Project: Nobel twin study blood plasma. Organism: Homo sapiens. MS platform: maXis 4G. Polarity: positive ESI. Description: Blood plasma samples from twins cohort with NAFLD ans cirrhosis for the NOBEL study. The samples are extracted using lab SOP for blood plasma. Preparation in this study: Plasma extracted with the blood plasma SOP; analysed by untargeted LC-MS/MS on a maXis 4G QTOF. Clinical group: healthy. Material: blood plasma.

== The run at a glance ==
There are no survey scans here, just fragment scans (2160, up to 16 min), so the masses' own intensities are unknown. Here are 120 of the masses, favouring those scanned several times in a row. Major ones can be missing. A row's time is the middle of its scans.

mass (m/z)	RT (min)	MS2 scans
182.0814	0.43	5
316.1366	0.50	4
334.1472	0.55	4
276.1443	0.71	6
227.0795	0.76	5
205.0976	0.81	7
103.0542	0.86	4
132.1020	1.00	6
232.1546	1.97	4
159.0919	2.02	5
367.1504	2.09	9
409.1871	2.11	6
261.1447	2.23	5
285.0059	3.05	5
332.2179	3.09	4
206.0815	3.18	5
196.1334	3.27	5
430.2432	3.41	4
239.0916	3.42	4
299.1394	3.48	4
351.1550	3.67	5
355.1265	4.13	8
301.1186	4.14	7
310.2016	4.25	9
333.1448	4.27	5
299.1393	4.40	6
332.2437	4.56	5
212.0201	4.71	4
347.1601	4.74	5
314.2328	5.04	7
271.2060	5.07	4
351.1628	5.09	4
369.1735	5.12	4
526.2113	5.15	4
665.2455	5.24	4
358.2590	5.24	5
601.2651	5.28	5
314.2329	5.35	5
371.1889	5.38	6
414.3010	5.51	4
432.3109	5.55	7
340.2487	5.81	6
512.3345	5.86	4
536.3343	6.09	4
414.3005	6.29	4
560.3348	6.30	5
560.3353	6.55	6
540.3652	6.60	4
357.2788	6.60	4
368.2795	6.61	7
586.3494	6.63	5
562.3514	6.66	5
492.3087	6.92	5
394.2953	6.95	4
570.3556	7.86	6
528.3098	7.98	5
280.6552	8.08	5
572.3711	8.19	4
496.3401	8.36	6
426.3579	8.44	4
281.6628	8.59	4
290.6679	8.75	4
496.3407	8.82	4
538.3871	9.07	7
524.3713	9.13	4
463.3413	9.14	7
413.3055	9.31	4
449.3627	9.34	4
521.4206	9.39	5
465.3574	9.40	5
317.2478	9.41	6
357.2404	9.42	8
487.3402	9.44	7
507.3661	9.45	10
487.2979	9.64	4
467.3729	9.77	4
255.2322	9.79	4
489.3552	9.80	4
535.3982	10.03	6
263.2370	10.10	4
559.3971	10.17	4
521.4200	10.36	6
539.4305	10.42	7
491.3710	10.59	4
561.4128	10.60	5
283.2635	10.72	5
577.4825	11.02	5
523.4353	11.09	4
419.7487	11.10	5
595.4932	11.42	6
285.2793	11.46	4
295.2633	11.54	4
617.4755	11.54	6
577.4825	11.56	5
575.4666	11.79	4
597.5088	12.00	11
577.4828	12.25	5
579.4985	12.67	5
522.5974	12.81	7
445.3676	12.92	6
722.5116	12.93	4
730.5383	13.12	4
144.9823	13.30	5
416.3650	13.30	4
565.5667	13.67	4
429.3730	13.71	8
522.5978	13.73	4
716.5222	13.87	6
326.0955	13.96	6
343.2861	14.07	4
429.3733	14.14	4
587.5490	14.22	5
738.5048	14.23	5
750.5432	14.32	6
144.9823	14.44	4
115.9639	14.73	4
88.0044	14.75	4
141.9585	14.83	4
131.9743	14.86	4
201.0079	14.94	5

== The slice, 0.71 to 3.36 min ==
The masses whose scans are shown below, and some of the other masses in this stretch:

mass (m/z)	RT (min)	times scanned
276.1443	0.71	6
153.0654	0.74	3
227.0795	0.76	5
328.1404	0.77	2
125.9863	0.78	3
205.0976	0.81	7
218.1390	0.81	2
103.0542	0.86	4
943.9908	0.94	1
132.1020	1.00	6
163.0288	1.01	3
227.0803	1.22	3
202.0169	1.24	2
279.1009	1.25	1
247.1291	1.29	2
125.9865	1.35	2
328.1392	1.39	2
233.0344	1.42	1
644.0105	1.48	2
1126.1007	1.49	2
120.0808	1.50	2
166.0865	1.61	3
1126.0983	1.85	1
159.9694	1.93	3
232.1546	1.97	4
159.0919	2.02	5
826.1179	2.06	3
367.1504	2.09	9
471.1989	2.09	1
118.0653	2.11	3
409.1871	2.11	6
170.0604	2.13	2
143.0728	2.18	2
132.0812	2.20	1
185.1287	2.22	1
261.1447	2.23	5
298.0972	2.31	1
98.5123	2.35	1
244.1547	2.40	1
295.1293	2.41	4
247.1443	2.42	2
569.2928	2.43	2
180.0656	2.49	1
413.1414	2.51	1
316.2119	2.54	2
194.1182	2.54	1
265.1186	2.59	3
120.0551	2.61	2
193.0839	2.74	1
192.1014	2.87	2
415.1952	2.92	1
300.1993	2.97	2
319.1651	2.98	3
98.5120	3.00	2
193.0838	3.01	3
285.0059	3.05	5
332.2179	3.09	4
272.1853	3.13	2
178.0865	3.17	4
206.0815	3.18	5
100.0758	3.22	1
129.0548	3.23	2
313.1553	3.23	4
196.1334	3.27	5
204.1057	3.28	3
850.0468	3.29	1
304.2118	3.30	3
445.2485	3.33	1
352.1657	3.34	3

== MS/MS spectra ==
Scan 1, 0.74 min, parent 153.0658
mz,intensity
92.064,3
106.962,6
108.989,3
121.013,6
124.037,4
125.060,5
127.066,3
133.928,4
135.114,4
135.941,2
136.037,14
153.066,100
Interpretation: Best ion formula, uncertain: C7H9N2O2+.

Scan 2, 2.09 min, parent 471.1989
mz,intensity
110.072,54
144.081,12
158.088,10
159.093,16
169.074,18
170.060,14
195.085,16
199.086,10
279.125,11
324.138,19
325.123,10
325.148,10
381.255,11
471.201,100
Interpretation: Best ion formula, uncertain: C22H27N6O6+. Estimated probability 0.58.
Chance of each structure for C22H26N6O6 [M+H]+: NC(Cc1cnc[nH]1)C(=O)NC(Cc1c[nH]c2ccccc12)C(=O)NC(CCC(=O)O)C(=O)O, p=11% | NC(Cc1cnc[nH]1)C(=O)NC(CCC(=O)O)C(=O)NC(Cc1c[nH]c2ccccc12)C(=O)O, p=4% | COC(=O)C(CC(=O)O)NC(=O)C(Cc1cnc[nH]1)NC(=O)C(N)Cc1c[nH]c2ccccc12 (in silico), p=4% | something else, p=81%

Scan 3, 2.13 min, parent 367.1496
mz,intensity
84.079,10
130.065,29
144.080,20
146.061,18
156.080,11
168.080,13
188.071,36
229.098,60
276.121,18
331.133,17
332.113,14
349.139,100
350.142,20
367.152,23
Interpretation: Mass differences fit H2O to 349.139, H2O + NH3 to 332.113. Assigned ions: 349.139 C17H21N2O6+, 229.098 C13H13N2O2+, 188.071 C11H10NO2+, 146.061 C9H8NO+, 144.080 C10H10N+, 130.065 C9H8N+. Likely 1-beta-D-Glucopyranosyl-L-tryptophan, NC(Cc1cn(C2OC(CO)C(O)C(O)C2O)c2ccccc12)C(=O)O or a close isomer (C17H22N2O7, [M+H]+). Estimated probability 0.81.

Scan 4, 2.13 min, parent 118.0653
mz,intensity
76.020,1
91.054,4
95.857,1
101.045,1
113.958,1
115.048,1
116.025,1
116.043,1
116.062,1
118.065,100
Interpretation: Mass differences fit HCN to 91.054. Best ion formula, uncertain: C8H8N+.

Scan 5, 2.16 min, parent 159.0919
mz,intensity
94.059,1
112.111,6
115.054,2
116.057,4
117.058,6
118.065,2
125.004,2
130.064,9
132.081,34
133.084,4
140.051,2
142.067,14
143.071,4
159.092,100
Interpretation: Mass differences fit HCN to 132.081. Ion C10H11N2+, likely [M+H]+ of C10H10N2; structure open. This scan alone may not settle the call. Estimated probability 0.80.
Chance of each structure for C10H10N2 [M+H]+: 1,2,3,4-tetrahydropyrrolo[2,3-b]indole, c1ccc2c3c([nH]c2c1)NCC3, p=34% | 3-(aziridin-2-yl)-1H-indole, c1ccc2c(C3CN3)c[nH]c2c1, p=5% | 2-(1H-indol-3-yl)ethanimine, N=CCc1c[nH]c2ccccc12, p=3% | something else, p=58%

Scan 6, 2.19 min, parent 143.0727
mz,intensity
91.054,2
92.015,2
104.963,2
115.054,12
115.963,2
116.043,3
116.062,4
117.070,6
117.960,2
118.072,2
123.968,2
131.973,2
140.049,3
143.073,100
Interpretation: Mass differences fit HCN to 116.062. By mass alone: 115.054 C9H7+. Formula: undetermined. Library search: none.

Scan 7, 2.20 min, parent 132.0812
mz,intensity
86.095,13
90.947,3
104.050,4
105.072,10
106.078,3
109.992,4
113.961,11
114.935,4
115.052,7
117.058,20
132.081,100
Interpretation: Mass differences fit C2H4 to 104.050. Composition C9H10N+; not identified further. This scan alone may not settle the call.

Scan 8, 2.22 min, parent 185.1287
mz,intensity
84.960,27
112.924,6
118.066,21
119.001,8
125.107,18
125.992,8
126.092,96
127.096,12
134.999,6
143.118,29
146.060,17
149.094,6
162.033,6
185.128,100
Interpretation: Mass differences fit C2H2O to 143.118, C2H4O2 to 125.107. Fragments: 143.118 C7H15N2O+, 126.092 C7H12NO+, 125.107 C7H13N2+, 118.066 C8H8N+. Ion C9H17N2O2+, likely [M+H]+ of C9H16N2O2; structure open. Estimated probability 0.90.
Chance of each structure for C9H16N2O2 [M+H]+: N-[3-(2-oxopyrrolidin-1-yl)propyl]acetamide, CC(=O)NCCCN1CCCC1=O, p=39% | something else, p=61%

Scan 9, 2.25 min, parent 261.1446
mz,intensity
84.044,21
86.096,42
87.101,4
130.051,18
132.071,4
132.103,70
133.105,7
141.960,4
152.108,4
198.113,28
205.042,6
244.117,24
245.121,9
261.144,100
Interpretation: Mass differences fit NH3 to 244.117, C5H7NO3 to 132.103. Peaks explained: 132.103 C6H14NO2+, 86.096 C5H12N+. [M+H]+ of C11H20N2O5; a weak lead is gamma-Glutamylleucine, CC(C)CC(NC(=O)CCC(N)C(=O)O)C(=O)O or something close to it. Estimated probability 0.54. Class: Carboxylic acids and derivatives.

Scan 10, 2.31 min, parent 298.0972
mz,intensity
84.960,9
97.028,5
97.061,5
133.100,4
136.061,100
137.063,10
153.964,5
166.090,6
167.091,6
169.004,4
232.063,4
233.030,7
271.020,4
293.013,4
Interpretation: Assigned ions: 136.061 C5H6N5+, 97.028 C5H5O2+. Ion C11H16N5O3S+, likely [M+H]+ of C11H15N5O3S; structure open. Estimated probability 0.88.
Chance of each structure for C11H15N5O3S [M+H]+: 5'-methylthioadenosine, CSCC1OC(n2cnc3c(N)ncnc32)C(O)C1O, p=16% | something else, p=84%

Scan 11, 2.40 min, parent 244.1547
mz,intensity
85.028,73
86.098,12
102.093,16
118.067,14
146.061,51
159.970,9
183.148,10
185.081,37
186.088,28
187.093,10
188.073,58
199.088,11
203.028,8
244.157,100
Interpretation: Mass differences fit C3H9N to 185.081. By mass alone: 85.028 C4H5O2+. Formula: undetermined. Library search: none.

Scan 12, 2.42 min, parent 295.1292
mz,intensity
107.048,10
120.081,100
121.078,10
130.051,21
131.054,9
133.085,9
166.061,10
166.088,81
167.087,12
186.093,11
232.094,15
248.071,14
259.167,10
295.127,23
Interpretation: Fragment formulas: 133.085 C6H13O3+, 130.051 C5H8NO3+, 120.081 C8H10N+. [M+H]+ of C14H18N2O5; best candidate, uncertain: Glutamylphenylalanine, NC(CCC(=O)NC(Cc1ccccc1)C(=O)O)C(=O)O.

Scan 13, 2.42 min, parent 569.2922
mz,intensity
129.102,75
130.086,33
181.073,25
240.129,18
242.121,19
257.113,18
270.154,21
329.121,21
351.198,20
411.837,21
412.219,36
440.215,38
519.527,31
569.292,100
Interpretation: By mass alone: 130.086 C6H12NO2+, 129.102 C6H13N2O+. Formula: undetermined. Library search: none.

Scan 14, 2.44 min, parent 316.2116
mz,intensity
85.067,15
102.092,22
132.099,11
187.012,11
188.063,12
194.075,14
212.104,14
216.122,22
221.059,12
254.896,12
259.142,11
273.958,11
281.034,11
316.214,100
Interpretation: By mass alone: 102.092 C5H12NO+. Formula: undetermined. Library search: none.

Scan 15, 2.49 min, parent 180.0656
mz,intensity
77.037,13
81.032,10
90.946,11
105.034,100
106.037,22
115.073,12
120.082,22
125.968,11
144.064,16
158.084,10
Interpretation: Mass differences fit C2H5NO2 to 105.034. Composition C9H10NO3+; not identified further. This scan alone may not settle the call.

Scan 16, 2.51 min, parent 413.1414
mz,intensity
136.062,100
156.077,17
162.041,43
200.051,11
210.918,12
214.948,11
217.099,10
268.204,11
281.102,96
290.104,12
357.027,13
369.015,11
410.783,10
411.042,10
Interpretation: Likely N6-Threonylcarbamoyladenosine, CC(O)C(NC(=O)Nc1ncnc2c1ncn2C1OC(CO)C(O)C1O)C(=O)O or a close isomer (C15H20N6O8, [M+H]+). Estimated probability 0.74. Class: Purine nucleosides.
Chance of each structure for C15H20N6O8 [M+H]+: N6-Threonylcarbamoyladenosine, CC(O)C(NC(=O)Nc1ncnc2c1ncn2C1OC(CO)C(O)C1O)C(=O)O, p=45% | CC(O)C(NC(=O)Nc1ncnc2c1ncn2C1(CO)OCC(O)C1O)C(=O)O, p=5% | CC(O)C(NC(=O)Nc1ncnc2c1ncn2C1(O)COC(CO)C1O)C(=O)O, p=3% | something else, p=47%

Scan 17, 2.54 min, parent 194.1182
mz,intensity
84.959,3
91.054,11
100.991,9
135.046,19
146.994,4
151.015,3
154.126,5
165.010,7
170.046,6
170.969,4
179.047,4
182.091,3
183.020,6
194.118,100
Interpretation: Best ion formula, uncertain: C11H16NO2+. This scan alone may not settle the call.

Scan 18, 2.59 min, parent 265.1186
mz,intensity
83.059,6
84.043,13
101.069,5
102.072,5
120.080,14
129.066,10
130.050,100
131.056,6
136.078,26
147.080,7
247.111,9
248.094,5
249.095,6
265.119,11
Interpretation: [M+H]+ of C13H16N2O4; best candidate, uncertain: Phenylacetylglutamine, NC(=O)CCC(NC(=O)Cc1ccccc1)C(=O)O. Estimated probability 0.52. Class: Carboxylic acids and derivatives. This scan alone may not settle the call.
Chance of each structure for C13H16N2O4 [M+H]+: Phenylacetylglutamine, NC(=O)CCC(NC(=O)Cc1ccccc1)C(=O)O, p=52% | something else, p=48%

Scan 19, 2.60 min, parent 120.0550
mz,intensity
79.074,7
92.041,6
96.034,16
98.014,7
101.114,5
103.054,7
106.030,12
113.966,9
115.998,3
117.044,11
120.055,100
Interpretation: By mass alone: 103.054 C8H7+. Formula: undetermined. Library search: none.

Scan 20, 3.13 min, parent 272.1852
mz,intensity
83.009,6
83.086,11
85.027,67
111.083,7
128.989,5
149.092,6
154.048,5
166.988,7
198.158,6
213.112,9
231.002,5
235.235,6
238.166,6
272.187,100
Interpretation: Mass differences fit C3H9N to 213.112. Assigned product ions: 213.112 C11H17O4+, 83.086 C6H11+. Composition C14H26NO4+; not identified further.

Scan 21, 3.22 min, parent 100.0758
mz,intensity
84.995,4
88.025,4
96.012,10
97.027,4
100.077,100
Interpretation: Composition C5H10NO+; not identified further.

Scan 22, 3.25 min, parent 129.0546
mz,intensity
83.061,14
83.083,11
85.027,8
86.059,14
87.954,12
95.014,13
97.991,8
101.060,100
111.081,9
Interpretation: Mass differences fit CO to 101.060. Ion C6H9O3+, likely [M+H]+ of C6H8O3; structure open. Estimated probability 0.79.
Chance of each structure for C6H8O3 [M+H]+: 4,7-dioxaspiro[2.5]octan-8-one, O=C1OCCOC12CC2, p=9% | 3-ethyl-4-hydroxy-2H-furan-5-one, CCC1=C(O)C(=O)OC1, p=4% | something else, p=87%

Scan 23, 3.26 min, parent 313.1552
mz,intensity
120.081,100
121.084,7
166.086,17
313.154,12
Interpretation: Peaks explained: 166.086 C9H12NO2+, 120.081 C8H10N+. Likely Phe-Phe, NC(Cc1ccccc1)C(=O)NC(Cc1ccccc1)C(=O)O or a close isomer (C18H20N2O3, [M+H]+). Estimated probability 0.82. Class: Carboxylic acids and derivatives.

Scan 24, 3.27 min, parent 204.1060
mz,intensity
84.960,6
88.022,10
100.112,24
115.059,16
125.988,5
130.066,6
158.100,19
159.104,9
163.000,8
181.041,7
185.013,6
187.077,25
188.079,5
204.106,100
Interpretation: Mass differences fit CH2O2 to 158.100. Composition C9H18NO2S+; not identified further. This scan alone may not settle the call.

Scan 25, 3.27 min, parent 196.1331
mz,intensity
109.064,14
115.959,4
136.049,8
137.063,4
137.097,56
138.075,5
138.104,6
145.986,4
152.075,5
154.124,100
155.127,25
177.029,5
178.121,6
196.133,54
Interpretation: Peaks explained: 137.097 C9H13O+, 109.064 C7H9O+. Composition C11H18NO2+; not identified further.

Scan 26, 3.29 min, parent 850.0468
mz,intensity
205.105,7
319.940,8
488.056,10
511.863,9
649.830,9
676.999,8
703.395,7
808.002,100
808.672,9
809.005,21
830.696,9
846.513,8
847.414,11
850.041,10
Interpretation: Mass differences fit C3H6 to 808.002. Formula: undetermined. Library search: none.

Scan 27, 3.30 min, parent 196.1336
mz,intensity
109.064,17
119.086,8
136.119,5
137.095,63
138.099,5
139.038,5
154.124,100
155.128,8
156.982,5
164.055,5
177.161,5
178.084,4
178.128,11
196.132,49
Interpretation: Mass differences fit C2H2O to 154.124. Composition C11H18NO2+; not identified further. This scan alone may not settle the call.

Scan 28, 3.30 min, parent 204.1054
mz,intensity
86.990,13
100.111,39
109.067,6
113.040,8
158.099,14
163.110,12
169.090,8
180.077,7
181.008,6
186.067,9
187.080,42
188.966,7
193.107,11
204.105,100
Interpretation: Mass differences fit CH2O2 to 158.099. Composition C9H18NO2S+; not identified further. This scan alone may not settle the call.

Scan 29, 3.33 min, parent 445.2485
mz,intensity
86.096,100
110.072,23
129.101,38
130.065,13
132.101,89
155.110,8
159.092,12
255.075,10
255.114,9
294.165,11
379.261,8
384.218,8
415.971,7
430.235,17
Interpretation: By mass alone: 159.092 C10H11N2+, 130.065 C9H8N+, 86.096 C5H12N+. Often a marker: 86.096 (leucine or isoleucine immonium); isomers are possible. Formula: undetermined. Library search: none.

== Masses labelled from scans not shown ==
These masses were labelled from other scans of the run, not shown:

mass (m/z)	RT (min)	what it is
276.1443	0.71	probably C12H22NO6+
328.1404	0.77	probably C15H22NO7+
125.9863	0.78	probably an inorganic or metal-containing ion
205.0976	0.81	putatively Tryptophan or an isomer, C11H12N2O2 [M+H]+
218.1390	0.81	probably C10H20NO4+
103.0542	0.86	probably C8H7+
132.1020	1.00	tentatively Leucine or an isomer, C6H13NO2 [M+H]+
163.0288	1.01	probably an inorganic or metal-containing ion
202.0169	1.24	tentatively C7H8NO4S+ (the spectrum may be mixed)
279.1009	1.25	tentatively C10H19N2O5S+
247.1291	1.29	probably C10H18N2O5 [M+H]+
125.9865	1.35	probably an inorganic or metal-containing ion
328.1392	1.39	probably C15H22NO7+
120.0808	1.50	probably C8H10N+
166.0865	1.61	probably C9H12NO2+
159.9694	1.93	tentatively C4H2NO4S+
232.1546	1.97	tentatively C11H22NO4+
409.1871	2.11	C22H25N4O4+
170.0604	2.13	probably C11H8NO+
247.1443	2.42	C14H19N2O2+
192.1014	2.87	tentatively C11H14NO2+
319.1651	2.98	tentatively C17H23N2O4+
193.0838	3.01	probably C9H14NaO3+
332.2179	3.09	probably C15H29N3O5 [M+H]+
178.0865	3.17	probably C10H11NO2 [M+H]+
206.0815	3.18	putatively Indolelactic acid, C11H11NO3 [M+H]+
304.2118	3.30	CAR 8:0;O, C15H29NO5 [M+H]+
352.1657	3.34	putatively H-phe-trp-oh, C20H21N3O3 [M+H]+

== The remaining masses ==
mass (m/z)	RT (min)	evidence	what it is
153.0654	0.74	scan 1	tentatively C7H9N2O2+
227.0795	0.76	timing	probably [M+Na]+ of the molecule that gives 205.0976 (putatively Tryptophan or an isomer)
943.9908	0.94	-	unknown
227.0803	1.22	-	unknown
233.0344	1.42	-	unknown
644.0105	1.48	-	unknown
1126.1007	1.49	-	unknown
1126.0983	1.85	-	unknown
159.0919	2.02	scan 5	probably C10H10N2 [M+H]+
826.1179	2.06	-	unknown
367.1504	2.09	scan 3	likely 1-beta-D-Glucopyranosyl-L-tryptophan or an isomer, C17H22N2O7 [M+H]+
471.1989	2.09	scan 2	tentatively C22H27N6O6+
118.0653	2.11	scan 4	tentatively C8H8N+
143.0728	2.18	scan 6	unknown
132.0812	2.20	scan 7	probably C9H10N+
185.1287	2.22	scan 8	probably C9H16N2O2 [M+H]+
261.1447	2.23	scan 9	tentatively gamma-Glutamylleucine or an isomer, C11H20N2O5 [M+H]+
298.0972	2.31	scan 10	probably C11H15N5O3S [M+H]+
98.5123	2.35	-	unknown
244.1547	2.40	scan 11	unknown
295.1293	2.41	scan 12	tentatively Glutamylphenylalanine, C14H18N2O5 [M+H]+
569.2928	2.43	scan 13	unknown
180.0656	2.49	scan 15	probably C9H10NO3+
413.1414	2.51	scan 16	likely N6-Threonylcarbamoyladenosine or an isomer, C15H20N6O8 [M+H]+
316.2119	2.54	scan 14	unknown
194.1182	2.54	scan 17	tentatively C11H16NO2+
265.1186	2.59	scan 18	tentatively Phenylacetylglutamine, C13H16N2O4 [M+H]+
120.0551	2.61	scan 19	unknown
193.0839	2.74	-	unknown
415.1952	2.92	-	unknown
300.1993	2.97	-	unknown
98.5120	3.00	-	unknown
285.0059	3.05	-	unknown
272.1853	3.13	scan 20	probably C14H26NO4+
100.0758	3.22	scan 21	probably C5H10NO+
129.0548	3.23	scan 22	probably C6H8O3 [M+H]+
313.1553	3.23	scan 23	likely Phe-Phe or an isomer, C18H20N2O3 [M+H]+
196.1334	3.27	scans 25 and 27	probably C11H18NO2+
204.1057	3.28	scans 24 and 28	probably C9H18NO2S+
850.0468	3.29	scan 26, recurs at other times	unknown (perhaps background, or a peak's tail)
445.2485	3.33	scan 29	unknown

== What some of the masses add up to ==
- At 0.81 min, 2 masses probably come from one molecule, putatively Tryptophan or an isomer (C11H12N2O2): 205.0976 [M+H]+ and 227.0795 [M+Na]+.